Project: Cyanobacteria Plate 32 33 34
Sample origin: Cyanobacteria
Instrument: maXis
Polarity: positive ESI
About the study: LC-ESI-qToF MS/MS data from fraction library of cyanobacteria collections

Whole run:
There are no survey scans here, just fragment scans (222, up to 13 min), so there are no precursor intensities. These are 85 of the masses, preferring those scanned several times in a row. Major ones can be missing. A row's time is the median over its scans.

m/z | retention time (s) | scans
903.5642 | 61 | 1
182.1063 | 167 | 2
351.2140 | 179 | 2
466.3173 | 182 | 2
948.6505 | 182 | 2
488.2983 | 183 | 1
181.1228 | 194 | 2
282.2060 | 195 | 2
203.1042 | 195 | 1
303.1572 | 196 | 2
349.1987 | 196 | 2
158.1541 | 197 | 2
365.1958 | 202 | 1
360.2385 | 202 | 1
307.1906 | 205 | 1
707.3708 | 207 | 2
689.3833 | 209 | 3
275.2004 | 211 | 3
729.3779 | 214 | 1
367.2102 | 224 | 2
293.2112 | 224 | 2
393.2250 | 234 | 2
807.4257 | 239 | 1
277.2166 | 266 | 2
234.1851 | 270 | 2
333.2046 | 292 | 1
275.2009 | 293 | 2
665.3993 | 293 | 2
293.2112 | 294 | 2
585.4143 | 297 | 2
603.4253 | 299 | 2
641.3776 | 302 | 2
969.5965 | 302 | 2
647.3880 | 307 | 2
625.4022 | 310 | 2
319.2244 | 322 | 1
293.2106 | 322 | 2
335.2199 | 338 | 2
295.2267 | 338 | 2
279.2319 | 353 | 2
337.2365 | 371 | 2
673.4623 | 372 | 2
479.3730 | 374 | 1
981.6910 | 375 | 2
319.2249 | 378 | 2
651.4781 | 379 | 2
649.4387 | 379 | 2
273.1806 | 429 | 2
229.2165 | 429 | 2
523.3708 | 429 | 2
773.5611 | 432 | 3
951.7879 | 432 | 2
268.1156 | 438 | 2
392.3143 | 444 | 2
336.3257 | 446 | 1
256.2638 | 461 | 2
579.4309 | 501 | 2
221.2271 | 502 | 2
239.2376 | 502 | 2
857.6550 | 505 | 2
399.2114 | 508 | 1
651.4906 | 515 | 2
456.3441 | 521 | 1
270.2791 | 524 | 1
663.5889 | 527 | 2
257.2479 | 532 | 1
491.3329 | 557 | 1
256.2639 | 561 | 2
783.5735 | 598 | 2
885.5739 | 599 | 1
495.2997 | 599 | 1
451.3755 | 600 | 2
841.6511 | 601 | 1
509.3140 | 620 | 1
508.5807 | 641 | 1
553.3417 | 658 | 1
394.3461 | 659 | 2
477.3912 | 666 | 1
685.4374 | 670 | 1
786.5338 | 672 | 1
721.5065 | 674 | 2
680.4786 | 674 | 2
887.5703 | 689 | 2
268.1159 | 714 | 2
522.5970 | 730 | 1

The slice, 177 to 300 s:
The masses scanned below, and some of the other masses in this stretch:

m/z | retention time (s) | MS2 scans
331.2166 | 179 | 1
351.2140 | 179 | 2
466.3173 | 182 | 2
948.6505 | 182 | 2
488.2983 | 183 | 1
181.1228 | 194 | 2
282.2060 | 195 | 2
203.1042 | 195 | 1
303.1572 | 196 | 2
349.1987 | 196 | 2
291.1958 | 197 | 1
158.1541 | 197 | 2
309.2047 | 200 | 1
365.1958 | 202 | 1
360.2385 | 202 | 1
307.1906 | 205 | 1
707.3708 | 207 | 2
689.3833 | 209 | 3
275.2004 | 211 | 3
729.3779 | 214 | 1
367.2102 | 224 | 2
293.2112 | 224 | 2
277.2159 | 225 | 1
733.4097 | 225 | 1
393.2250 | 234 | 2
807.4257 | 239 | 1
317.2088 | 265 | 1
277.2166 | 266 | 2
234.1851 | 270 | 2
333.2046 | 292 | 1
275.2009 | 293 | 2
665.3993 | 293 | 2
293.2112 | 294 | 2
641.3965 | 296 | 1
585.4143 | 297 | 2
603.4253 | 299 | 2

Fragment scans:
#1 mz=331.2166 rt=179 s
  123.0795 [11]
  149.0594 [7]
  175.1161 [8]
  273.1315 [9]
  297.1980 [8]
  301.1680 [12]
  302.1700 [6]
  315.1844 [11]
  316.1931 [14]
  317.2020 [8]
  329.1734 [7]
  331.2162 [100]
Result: [M+H]+ of C23H26N2; best candidate, uncertain: Leucomalachite green, CN(C)c1ccc(C(c2ccccc2)c2ccc(N(C)C)cc2)cc1.

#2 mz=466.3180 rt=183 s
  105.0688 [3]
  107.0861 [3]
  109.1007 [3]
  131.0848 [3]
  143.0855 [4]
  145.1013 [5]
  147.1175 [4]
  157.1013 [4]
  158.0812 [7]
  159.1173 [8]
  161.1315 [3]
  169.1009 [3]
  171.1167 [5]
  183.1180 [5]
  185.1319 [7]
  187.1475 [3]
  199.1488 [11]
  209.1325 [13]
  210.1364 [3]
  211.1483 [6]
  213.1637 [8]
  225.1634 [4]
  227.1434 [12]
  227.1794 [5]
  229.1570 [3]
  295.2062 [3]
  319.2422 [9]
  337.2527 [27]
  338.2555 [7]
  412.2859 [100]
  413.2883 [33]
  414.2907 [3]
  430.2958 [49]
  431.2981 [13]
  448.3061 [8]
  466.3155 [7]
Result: [M+H]+ of glycocholic acid (C26H43NO6); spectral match. CC(CCC(=O)NCC(=O)O)C1CCC2C3C(O)CC4CC(O)CCC4(C)C3CC(O)C12C. Class: Steroids and steroid derivatives.
Annotated peaks: m/z 466.3155 C26H44NO6+ (precursor); m/z 448.3061 C26H42NO5+ (H2O lost); m/z 430.2958 C26H40NO4+ (2 H2O lost); m/z 412.2859 C26H38NO3+ (3 H2O lost); m/z 337.2527 C24H33O+; m/z 319.2422 C24H31+; m/z 229.1570 C16H21O+; m/z 227.1794 C17H23+; m/z 227.1434 C16H19O+; m/z 225.1634 C17H21+; m/z 213.1637 C16H21+; m/z 211.1483 C16H19+; m/z 209.1325 C16H17+; m/z 199.1488 C15H19+; m/z 187.1475 C14H19+; m/z 185.1319 C14H17+; m/z 183.1180 C14H15+; m/z 171.1167 C13H15+; m/z 169.1009 C13H13+; m/z 159.1173 C12H15+; m/z 158.0812 C7H12NO3+ (piece *C(C)CCC(=O)NCC(=O)O); m/z 157.1013 C12H13+

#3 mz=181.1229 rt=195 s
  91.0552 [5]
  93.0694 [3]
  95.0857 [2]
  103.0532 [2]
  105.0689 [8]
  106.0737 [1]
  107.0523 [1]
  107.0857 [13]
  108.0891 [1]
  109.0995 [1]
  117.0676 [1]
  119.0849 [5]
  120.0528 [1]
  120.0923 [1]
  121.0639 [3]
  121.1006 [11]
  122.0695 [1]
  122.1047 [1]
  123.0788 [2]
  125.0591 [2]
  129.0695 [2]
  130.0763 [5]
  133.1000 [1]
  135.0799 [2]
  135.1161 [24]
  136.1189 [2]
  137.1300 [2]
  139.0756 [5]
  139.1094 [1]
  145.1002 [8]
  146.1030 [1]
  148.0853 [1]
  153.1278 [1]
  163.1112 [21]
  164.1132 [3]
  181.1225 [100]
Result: C11H16O2, [M+H]+: Dihydroactinidiolide or an isomer (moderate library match). CC1(C)CCCC2(C)OC(=O)C=C12. Belongs to Organoheterocyclic compounds / Benzofurans.
Annotated peaks: m/z 181.1225 C11H17O2+ (precursor); m/z 163.1112 C11H15O+ (H2O lost); m/z 153.1278 C10H17O+ (CO lost); m/z 145.1002 C11H13+ (2 H2O lost); m/z 139.0756 C8H11O2+ (C3H6 lost); m/z 135.1161 C10H15+ (CH2O2 lost); m/z 125.0591 C7H9O2+ (C4H8 lost); m/z 121.1006 C9H13+ (C2H4O2 lost); m/z 121.0639 C8H9O+ (C3H8O lost); m/z 119.0849 C9H11+ (C2H6O2 lost); m/z 107.0857 C8H11+ (C3H6O2 lost); m/z 105.0689 C8H9+ (C3H8O2 lost); m/z 95.0857 C7H11+ (C4H6O2 lost); m/z 93.0694 C7H9+ (C4H8O2 lost); m/z 91.0552 C7H7+ (C4H10O2 lost)

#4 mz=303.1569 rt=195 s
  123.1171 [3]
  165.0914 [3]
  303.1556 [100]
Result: Ion C16H24NaO4+, likely [M+Na]+ of C16H24O4; structure open. A better scan would help confirm this. Estimated probability 0.93.
Annotated peaks: m/z 303.1556 C16H24NaO4+ (precursor); m/z 165.0914 C10H13O2+; m/z 123.1171 C9H15+
Chance of each structure for C16H24O4 [M+Na]+: CC1CCCC=CC2CC(O)CC2C(O)C=CC(=O)O1 (23%); not listed (77%)

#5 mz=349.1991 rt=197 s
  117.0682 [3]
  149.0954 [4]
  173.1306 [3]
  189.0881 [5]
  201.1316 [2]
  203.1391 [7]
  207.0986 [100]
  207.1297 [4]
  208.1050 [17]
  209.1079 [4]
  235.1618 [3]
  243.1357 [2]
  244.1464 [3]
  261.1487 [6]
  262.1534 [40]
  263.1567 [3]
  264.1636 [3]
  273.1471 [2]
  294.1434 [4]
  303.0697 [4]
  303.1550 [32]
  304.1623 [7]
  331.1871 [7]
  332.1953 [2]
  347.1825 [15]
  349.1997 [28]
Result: Ion C18H30NaO5+, likely [M+Na]+ of C18H30O5; structure open. Estimated probability 0.92.
Annotated peaks: m/z 349.1997 C18H30NaO5+ (precursor); m/z 331.1871 C18H28NaO4+ (H2O lost); m/z 303.1550 C16H24NaO4+ (C2H6O lost); m/z 261.1487 C16H21O3+; m/z 207.0986 C10H16NaO3+; m/z 189.0881 C10H14NaO2+

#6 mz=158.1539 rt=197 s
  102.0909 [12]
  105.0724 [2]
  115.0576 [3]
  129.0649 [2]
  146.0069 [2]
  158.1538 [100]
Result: Ion C9H20NO+, likely [M+H]+ of C9H19NO; structure open. Estimated probability 0.90.
Annotated peaks: m/z 158.1538 C9H20NO+ (precursor); m/z 102.0909 C5H12NO+ (C4H8 lost)

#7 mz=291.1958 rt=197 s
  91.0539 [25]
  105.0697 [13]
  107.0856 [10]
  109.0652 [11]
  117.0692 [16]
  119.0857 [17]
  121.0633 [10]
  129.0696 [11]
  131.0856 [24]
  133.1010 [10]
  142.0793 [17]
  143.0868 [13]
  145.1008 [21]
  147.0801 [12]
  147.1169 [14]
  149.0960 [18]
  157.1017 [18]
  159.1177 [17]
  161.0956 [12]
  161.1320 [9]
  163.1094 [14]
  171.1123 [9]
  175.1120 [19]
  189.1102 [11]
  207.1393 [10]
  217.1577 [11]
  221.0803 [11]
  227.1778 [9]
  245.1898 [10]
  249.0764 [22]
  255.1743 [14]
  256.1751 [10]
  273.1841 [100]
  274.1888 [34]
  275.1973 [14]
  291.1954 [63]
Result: Composition C18H27O3+; not identified further. Estimated probability 1.00.
Annotated peaks: m/z 291.1954 C18H27O3+ (precursor); m/z 273.1841 C18H25O2+ (H2O lost); m/z 255.1743 C18H23O+ (2 H2O lost); m/z 245.1898 C17H25O+ (CH2O2 lost); m/z 227.1778 C17H23+ (CH2O2 + H2O lost); m/z 217.1577 C15H21O+ (C3H6O2 lost); m/z 175.1120 C12H15O+; m/z 161.1320 C12H17+; m/z 161.0956 C11H13O+; m/z 159.1177 C12H15+; m/z 157.1017 C12H13+; m/z 149.0960 C10H13O+; m/z 147.1169 C11H15+; m/z 147.0801 C10H11O+; m/z 145.1008 C11H13+; m/z 133.1010 C10H13+; m/z 131.0856 C10H11+; m/z 129.0696 C10H9+; m/z 119.0857 C9H11+; m/z 117.0692 C9H9+; m/z 109.0652 C7H9O+; m/z 107.0856 C8H11+; m/z 105.0697 C8H9+; m/z 91.0539 C7H7+
Chance of each structure: Ecklonialactone A, CCC1OC(=O)CCCCC=CCC=CC2C1CC1OC12 as [M+H]+ (15%); 9-J1-PhytoP, CCC1C(=O)C=CC1C=CC(O)CCCCCCCC(=O)O as [M+H-H2O]+ (5%); not listed (80%)

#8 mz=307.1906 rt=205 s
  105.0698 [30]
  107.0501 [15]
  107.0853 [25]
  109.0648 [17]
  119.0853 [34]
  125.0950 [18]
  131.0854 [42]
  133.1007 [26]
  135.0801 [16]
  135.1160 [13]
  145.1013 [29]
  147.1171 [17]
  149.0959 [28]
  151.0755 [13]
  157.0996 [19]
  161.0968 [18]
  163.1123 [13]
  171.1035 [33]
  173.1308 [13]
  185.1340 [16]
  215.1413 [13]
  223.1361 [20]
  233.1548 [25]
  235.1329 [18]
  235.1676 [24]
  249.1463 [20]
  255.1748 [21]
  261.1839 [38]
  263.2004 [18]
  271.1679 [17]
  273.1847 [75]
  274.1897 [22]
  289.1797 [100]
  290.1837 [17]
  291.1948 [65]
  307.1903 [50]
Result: Composition C18H27O4+; not identified further. Estimated probability 1.00.
Annotated peaks: m/z 307.1903 C18H27O4+ (precursor); m/z 289.1797 C18H25O3+ (H2O lost); m/z 271.1679 C18H23O2+ (2 H2O lost); m/z 263.2004 C17H27O2+ (CO2 lost); m/z 261.1839 C17H25O2+ (CH2O2 lost); m/z 235.1676 C15H23O2+ (C3H4O2 lost); m/z 235.1329 C14H19O3+ (C4H8O lost); m/z 233.1548 C15H21O2+ (C3H6O2 lost); m/z 163.1123 C11H15O+; m/z 161.0968 C11H13O+; m/z 151.0755 C9H11O2+; m/z 149.0959 C10H13O+; m/z 147.1171 C11H15+; m/z 145.1013 C11H13+; m/z 135.1160 C10H15+; m/z 135.0801 C9H11O+; m/z 133.1007 C10H13+; m/z 131.0854 C10H11+; m/z 125.0950 C8H13O+; m/z 119.0853 C9H11+; m/z 109.0648 C7H9O+; m/z 107.0853 C8H11+; m/z 107.0501 C7H7O+; m/z 105.0698 C8H9+

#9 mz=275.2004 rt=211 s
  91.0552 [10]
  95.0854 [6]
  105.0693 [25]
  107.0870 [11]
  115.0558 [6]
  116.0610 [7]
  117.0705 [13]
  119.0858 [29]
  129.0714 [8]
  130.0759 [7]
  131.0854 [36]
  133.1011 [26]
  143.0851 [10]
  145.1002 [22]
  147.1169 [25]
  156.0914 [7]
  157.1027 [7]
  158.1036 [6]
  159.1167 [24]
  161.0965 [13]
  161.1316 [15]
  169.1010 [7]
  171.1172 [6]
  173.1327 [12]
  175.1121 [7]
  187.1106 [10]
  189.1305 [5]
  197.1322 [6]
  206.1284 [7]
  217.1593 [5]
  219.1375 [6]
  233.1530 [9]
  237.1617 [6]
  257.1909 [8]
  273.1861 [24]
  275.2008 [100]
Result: Composition C18H27O2+; not identified further. Estimated probability 1.00.
Annotated peaks: m/z 275.2008 C18H27O2+ (precursor); m/z 257.1909 C18H25O+ (H2O lost); m/z 233.1530 C15H21O2+ (C3H6 lost); m/z 219.1375 C14H19O2+ (C4H8 lost); m/z 217.1593 C15H21O+ (C3H6O lost); m/z 197.1322 C15H17+; m/z 187.1106 C13H15O+ (C5H12O lost); m/z 175.1121 C12H15O+; m/z 173.1327 C13H17+; m/z 171.1172 C13H15+; m/z 161.1316 C12H17+; m/z 161.0965 C11H13O+; m/z 159.1167 C12H15+; m/z 147.1169 C11H15+; m/z 145.1002 C11H13+; m/z 143.0851 C11H11+; m/z 133.1011 C10H13+; m/z 131.0854 C10H11+; m/z 119.0858 C9H11+; m/z 117.0705 C9H9+; m/z 116.0610 C9H8+•; m/z 105.0693 C8H9+; m/z 95.0854 C7H11+; m/z 91.0552 C7H7+

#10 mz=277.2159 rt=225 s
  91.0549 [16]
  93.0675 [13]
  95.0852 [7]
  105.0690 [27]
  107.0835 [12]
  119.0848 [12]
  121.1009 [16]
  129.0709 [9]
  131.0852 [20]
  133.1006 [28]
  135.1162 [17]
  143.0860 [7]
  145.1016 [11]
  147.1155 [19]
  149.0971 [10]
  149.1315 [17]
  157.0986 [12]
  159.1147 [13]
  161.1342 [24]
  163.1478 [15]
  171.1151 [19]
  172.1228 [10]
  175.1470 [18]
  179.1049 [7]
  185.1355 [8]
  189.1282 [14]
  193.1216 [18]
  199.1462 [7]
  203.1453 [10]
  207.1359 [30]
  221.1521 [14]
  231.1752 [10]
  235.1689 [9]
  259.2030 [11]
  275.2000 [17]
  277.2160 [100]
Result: Composition C18H29O2+; not identified further. Estimated probability 1.00.
Annotated peaks: m/z 277.2160 C18H29O2+ (precursor); m/z 235.1689 C15H23O2+ (C3H6 lost); m/z 231.1752 C16H23O+ (C2H6O lost); m/z 221.1521 C14H21O2+ (C4H8 lost); m/z 193.1216 C12H17O2+ (C6H12 lost); m/z 189.1282 C13H17O+ (C5H12O lost); m/z 175.1470 C13H19+; m/z 163.1478 C12H19+; m/z 149.1315 C11H17+; m/z 149.0971 C10H13O+; m/z 145.1016 C11H13+; m/z 143.0860 C11H11+; m/z 135.1162 C10H15+; m/z 133.1006 C10H13+; m/z 131.0852 C10H11+; m/z 129.0709 C10H9+; m/z 121.1009 C9H13+; m/z 119.0848 C9H11+; m/z 105.0690 C8H9+; m/z 95.0852 C7H11+; m/z 91.0549 C7H7+

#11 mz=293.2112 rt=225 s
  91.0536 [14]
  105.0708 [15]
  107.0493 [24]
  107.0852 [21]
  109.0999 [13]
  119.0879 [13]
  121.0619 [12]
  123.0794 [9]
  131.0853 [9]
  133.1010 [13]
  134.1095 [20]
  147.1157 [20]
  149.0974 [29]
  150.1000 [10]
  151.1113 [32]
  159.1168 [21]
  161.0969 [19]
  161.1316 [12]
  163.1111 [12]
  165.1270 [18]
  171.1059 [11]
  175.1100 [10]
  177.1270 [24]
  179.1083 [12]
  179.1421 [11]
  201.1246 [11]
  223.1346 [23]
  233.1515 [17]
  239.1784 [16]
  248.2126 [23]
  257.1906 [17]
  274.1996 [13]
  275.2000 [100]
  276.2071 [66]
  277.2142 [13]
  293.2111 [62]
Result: Composition C18H29O3+; not identified further. Estimated probability 1.00.
Annotated peaks: m/z 293.2111 C18H29O3+ (precursor); m/z 276.2071 C18H28O2+•; m/z 275.2000 C18H27O2+ (H2O lost); m/z 257.1906 C18H25O+ (2 H2O lost); m/z 248.2126 C17H28O+•; m/z 239.1784 C18H23+ (3 H2O lost); m/z 179.1421 C12H19O+; m/z 177.1270 C12H17O+; m/z 165.1270 C11H17O+; m/z 163.1111 C11H15O+; m/z 161.1316 C12H17+; m/z 161.0969 C11H13O+; m/z 159.1168 C12H15+; m/z 151.1113 C10H15O+; m/z 147.1157 C11H15+; m/z 134.1095 C10H14+•; m/z 133.1010 C10H13+; m/z 131.0853 C10H11+; m/z 123.0794 C8H11O+; m/z 107.0852 C8H11+; m/z 107.0493 C7H7O+; m/z 105.0708 C8H9+; m/z 91.0536 C7H7+

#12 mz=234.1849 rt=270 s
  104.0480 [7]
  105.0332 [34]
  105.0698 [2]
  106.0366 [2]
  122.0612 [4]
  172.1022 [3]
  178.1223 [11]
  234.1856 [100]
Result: [M+H]+ of C15H23NO; best candidate, uncertain: N,N-dibutylbenzamide, CCCCN(CCCC)C(=O)c1ccccc1. Estimated probability 0.51. Likely class: Benzene and substituted derivatives.
Annotated peaks: m/z 234.1856 C15H24NO+ (precursor); m/z 178.1223 C11H16NO+ (C4H8 lost); m/z 105.0698 C8H9+; m/z 105.0332 C7H5O+
Chance of each structure for C15H23NO [M+H]+: N,N-dibutylbenzamide, CCCCN(CCCC)C(=O)c1ccccc1 (51%); not listed (49%)

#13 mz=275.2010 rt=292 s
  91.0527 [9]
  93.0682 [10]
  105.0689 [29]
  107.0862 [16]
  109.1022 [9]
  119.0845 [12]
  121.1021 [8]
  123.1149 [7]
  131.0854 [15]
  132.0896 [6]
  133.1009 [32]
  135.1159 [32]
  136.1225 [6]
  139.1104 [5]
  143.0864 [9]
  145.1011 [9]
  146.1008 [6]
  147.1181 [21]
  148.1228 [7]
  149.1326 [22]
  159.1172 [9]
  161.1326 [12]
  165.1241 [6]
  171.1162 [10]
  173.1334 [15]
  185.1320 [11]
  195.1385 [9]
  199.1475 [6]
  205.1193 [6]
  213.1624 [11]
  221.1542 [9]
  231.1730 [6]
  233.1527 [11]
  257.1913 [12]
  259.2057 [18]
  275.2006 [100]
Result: Composition C18H27O2+; not identified further. Estimated probability 1.00.
Annotated peaks: m/z 275.2006 C18H27O2+ (precursor); m/z 257.1913 C18H25O+ (H2O lost); m/z 233.1527 C15H21O2+ (C3H6 lost); m/z 231.1730 C16H23O+ (C2H4O lost); m/z 221.1542 C14H21O2+ (C4H6 lost); m/z 213.1624 C16H21+ (C2H6O2 lost); m/z 199.1475 C15H19+ (C3H8O2 lost); m/z 195.1385 C12H19O2+ (C6H8 lost); m/z 185.1320 C14H17+ (C4H10O2 lost); m/z 173.1334 C13H17+; m/z 171.1162 C13H15+; m/z 161.1326 C12H17+; m/z 159.1172 C12H15+; m/z 149.1326 C11H17+; m/z 145.1011 C11H13+; m/z 143.0864 C11H11+; m/z 135.1159 C10H15+; m/z 133.1009 C10H13+; m/z 131.0854 C10H11+; m/z 121.1021 C9H13+; m/z 119.0845 C9H11+; m/z 109.1022 C8H13+; m/z 107.0862 C8H11+; m/z 105.0689 C8H9+

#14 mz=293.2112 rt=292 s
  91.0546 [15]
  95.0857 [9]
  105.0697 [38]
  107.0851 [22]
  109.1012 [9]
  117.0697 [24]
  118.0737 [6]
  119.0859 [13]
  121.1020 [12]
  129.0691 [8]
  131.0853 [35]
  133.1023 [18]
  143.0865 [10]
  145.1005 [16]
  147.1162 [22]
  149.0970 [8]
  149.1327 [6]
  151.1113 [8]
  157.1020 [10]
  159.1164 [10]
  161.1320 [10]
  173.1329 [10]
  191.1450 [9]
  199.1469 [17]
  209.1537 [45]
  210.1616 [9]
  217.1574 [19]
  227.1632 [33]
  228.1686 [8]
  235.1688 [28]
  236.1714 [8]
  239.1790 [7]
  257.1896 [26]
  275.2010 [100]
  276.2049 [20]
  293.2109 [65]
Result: Composition C18H29O3+; not identified further. Estimated probability 1.00.
Annotated peaks: m/z 293.2109 C18H29O3+ (precursor); m/z 275.2010 C18H27O2+ (H2O lost); m/z 257.1896 C18H25O+ (2 H2O lost); m/z 239.1790 C18H23+ (3 H2O lost); m/z 235.1688 C15H23O2+ (C3H6O lost); m/z 227.1632 C13H23O3+ (C5H6 lost); m/z 217.1574 C15H21O+ (C3H8O2 lost); m/z 209.1537 C13H21O2+ (C5H8O lost); m/z 199.1469 C15H19+; m/z 173.1329 C13H17+; m/z 161.1320 C12H17+; m/z 159.1164 C12H15+; m/z 157.1020 C12H13+; m/z 151.1113 C10H15O+; m/z 149.1327 C11H17+; m/z 149.0970 C10H13O+; m/z 147.1162 C11H15+; m/z 145.1005 C11H13+; m/z 143.0865 C11H11+; m/z 131.0853 C10H11+; m/z 129.0691 C10H9+; m/z 121.1020 C9H13+; m/z 119.0859 C9H11+; m/z 117.0697 C9H9+; m/z 109.1012 C8H13+; m/z 107.0851 C8H11+; m/z 105.0697 C8H9+; m/z 95.0857 C7H11+; m/z 91.0546 C7H7+

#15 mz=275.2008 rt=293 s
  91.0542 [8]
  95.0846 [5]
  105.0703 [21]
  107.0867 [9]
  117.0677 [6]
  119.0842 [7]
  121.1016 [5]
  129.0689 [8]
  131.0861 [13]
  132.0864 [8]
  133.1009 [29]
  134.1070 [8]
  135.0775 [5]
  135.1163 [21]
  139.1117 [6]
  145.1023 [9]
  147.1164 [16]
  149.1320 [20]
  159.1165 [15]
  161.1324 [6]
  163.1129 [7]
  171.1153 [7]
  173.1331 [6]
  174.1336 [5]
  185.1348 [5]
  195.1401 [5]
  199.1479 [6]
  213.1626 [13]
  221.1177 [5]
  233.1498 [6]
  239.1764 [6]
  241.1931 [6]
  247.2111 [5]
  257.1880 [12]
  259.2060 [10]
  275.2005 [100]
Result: Composition C18H27O2+; not identified further. Estimated probability 1.00.
Annotated peaks: m/z 275.2005 C18H27O2+ (precursor); m/z 213.1626 C16H21+ (C2H6O2 lost); m/z 199.1479 C15H19+ (C3H8O2 lost); m/z 173.1331 C13H17+; m/z 161.1324 C12H17+; m/z 159.1165 C12H15+; m/z 149.1320 C11H17+; m/z 147.1164 C11H15+; m/z 139.1117 C9H15O+; m/z 135.1163 C10H15+; m/z 133.1009 C10H13+; m/z 131.0861 C10H11+; m/z 129.0689 C10H9+; m/z 121.1016 C9H13+; m/z 105.0703 C8H9+; m/z 95.0846 C7H11+; m/z 91.0542 C7H7+

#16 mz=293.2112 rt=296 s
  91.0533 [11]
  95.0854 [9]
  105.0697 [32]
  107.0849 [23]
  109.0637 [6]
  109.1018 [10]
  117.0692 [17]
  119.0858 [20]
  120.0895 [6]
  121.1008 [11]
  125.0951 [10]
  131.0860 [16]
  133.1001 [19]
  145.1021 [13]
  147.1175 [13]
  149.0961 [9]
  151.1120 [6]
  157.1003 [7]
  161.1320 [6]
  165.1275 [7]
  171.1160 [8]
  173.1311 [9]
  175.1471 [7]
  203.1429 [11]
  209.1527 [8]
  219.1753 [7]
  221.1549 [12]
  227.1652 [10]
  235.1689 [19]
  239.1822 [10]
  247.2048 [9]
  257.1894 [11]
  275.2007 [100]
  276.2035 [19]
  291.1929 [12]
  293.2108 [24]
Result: Composition C18H29O3+; not identified further. Estimated probability 1.00.
Annotated peaks: m/z 293.2108 C18H29O3+ (precursor); m/z 275.2007 C18H27O2+ (H2O lost); m/z 257.1894 C18H25O+ (2 H2O lost); m/z 247.2048 C17H27O+ (CH2O2 lost); m/z 235.1689 C15H23O2+ (C3H6O lost); m/z 227.1652 C13H23O3+ (C5H6 lost); m/z 221.1549 C14H21O2+ (C4H8O lost); m/z 219.1753 C15H23O+ (C3H6O2 lost); m/z 209.1527 C13H21O2+ (C5H8O lost); m/z 203.1429 C14H19O+ (C4H10O2 lost); m/z 175.1471 C13H19+; m/z 165.1275 C11H17O+; m/z 161.1320 C12H17+; m/z 157.1003 C12H13+; m/z 151.1120 C10H15O+; m/z 149.0961 C10H13O+; m/z 147.1175 C11H15+; m/z 145.1021 C11H13+; m/z 133.1001 C10H13+; m/z 131.0860 C10H11+; m/z 125.0951 C8H13O+; m/z 121.1008 C9H13+; m/z 119.0858 C9H11+; m/z 117.0692 C9H9+; m/z 109.1018 C8H13+; m/z 109.0637 C7H9O+; m/z 107.0849 C8H11+; m/z 105.0697 C8H9+; m/z 95.0854 C7H11+; m/z 91.0533 C7H7+

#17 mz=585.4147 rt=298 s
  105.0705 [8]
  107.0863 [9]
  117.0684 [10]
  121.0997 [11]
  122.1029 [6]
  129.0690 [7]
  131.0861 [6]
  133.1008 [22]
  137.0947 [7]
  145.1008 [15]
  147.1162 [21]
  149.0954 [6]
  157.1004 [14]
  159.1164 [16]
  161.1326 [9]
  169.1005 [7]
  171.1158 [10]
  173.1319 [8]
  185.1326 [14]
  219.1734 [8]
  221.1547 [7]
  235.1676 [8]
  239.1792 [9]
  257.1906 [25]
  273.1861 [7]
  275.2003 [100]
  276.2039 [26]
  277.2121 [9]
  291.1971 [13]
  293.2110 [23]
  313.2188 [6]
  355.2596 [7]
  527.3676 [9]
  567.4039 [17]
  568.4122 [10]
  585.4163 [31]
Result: Composition C36H57O6+; not identified further. Estimated probability 0.95.
Annotated peaks: m/z 585.4163 C36H57O6+ (precursor); m/z 568.4122 C36H56O5+•; m/z 567.4039 C36H55O5+ (H2O lost); m/z 293.2110 C18H29O3+; m/z 291.1971 C18H27O3+; m/z 275.2003 C18H27O2+; m/z 273.1861 C18H25O2+; m/z 257.1906 C18H25O+; m/z 239.1792 C18H23+; m/z 235.1676 C15H23O2+; m/z 221.1547 C14H21O2+; m/z 219.1734 C15H23O+; m/z 185.1326 C14H17+; m/z 173.1319 C13H17+; m/z 171.1158 C13H15+; m/z 169.1005 C13H13+; m/z 161.1326 C12H17+; m/z 159.1164 C12H15+; m/z 157.1004 C12H13+; m/z 149.0954 C10H13O+; m/z 147.1162 C11H15+; m/z 145.1008 C11H13+; m/z 133.1008 C10H13+; m/z 131.0861 C10H11+; m/z 129.0690 C10H9+; m/z 107.0863 C8H11+; m/z 105.0705 C8H9+

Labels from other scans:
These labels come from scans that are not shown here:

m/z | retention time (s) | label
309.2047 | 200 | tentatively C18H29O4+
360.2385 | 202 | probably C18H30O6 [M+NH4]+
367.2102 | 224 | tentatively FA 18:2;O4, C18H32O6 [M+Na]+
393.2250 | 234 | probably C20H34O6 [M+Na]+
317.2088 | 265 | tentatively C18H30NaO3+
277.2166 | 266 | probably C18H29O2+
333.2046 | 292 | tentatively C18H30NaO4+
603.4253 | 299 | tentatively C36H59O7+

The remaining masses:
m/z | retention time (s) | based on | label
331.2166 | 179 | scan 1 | tentatively Leucomalachite green, C23H26N2 [M+H]+
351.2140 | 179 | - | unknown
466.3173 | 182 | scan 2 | putatively glycocholic acid, C26H43NO6 [M+H]+
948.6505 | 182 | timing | probably [2M+NH4]+ of the molecule that gives 466.3173 (putatively glycocholic acid)
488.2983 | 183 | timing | probably [M+Na]+ of the molecule that gives 466.3173 (putatively glycocholic acid)
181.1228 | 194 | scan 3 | tentatively Dihydroactinidiolide or an isomer, C11H16O2 [M+H]+
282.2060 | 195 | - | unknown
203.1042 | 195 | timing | probably [M+Na]+ of the molecule that gives 181.1228 (tentatively Dihydroactinidiolide or an isomer)
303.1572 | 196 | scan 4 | probably C16H24O4 [M+Na]+
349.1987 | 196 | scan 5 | probably C18H30O5 [M+Na]+
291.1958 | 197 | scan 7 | C18H27O3+
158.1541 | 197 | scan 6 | probably C9H19NO [M+H]+
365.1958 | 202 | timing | probably [M+Na]+ of the molecule that gives 360.2385 (C18H30O6)
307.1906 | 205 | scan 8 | C18H27O4+
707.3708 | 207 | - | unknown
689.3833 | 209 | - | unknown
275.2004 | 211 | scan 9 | C18H27O2+
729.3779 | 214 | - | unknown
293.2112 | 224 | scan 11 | C18H29O3+
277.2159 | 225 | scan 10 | C18H29O2+
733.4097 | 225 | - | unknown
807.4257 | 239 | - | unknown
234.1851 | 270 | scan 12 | tentatively N,N-dibutylbenzamide, C15H23NO [M+H]+, usually a lab contaminant
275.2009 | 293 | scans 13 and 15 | C18H27O2+
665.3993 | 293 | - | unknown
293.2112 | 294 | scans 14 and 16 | C18H29O3+
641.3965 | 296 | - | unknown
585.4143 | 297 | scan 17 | C36H57O6+

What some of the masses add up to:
- At 182 s, 3 masses probably come from one molecule, putatively glycocholic acid (C26H43NO6): 466.3173 [M+H]+, 488.2983 [M+Na]+ and 948.6505 [2M+NH4]+.
- At 194 s, 2 masses probably come from one molecule, tentatively Dihydroactinidiolide or an isomer (C11H16O2): 181.1228 [M+H]+ and 203.1042 [M+Na]+.
- At 202 s, 2 masses probably come from one molecule, C18H30O6: 360.2385 [M+NH4]+ and 365.1958 [M+Na]+.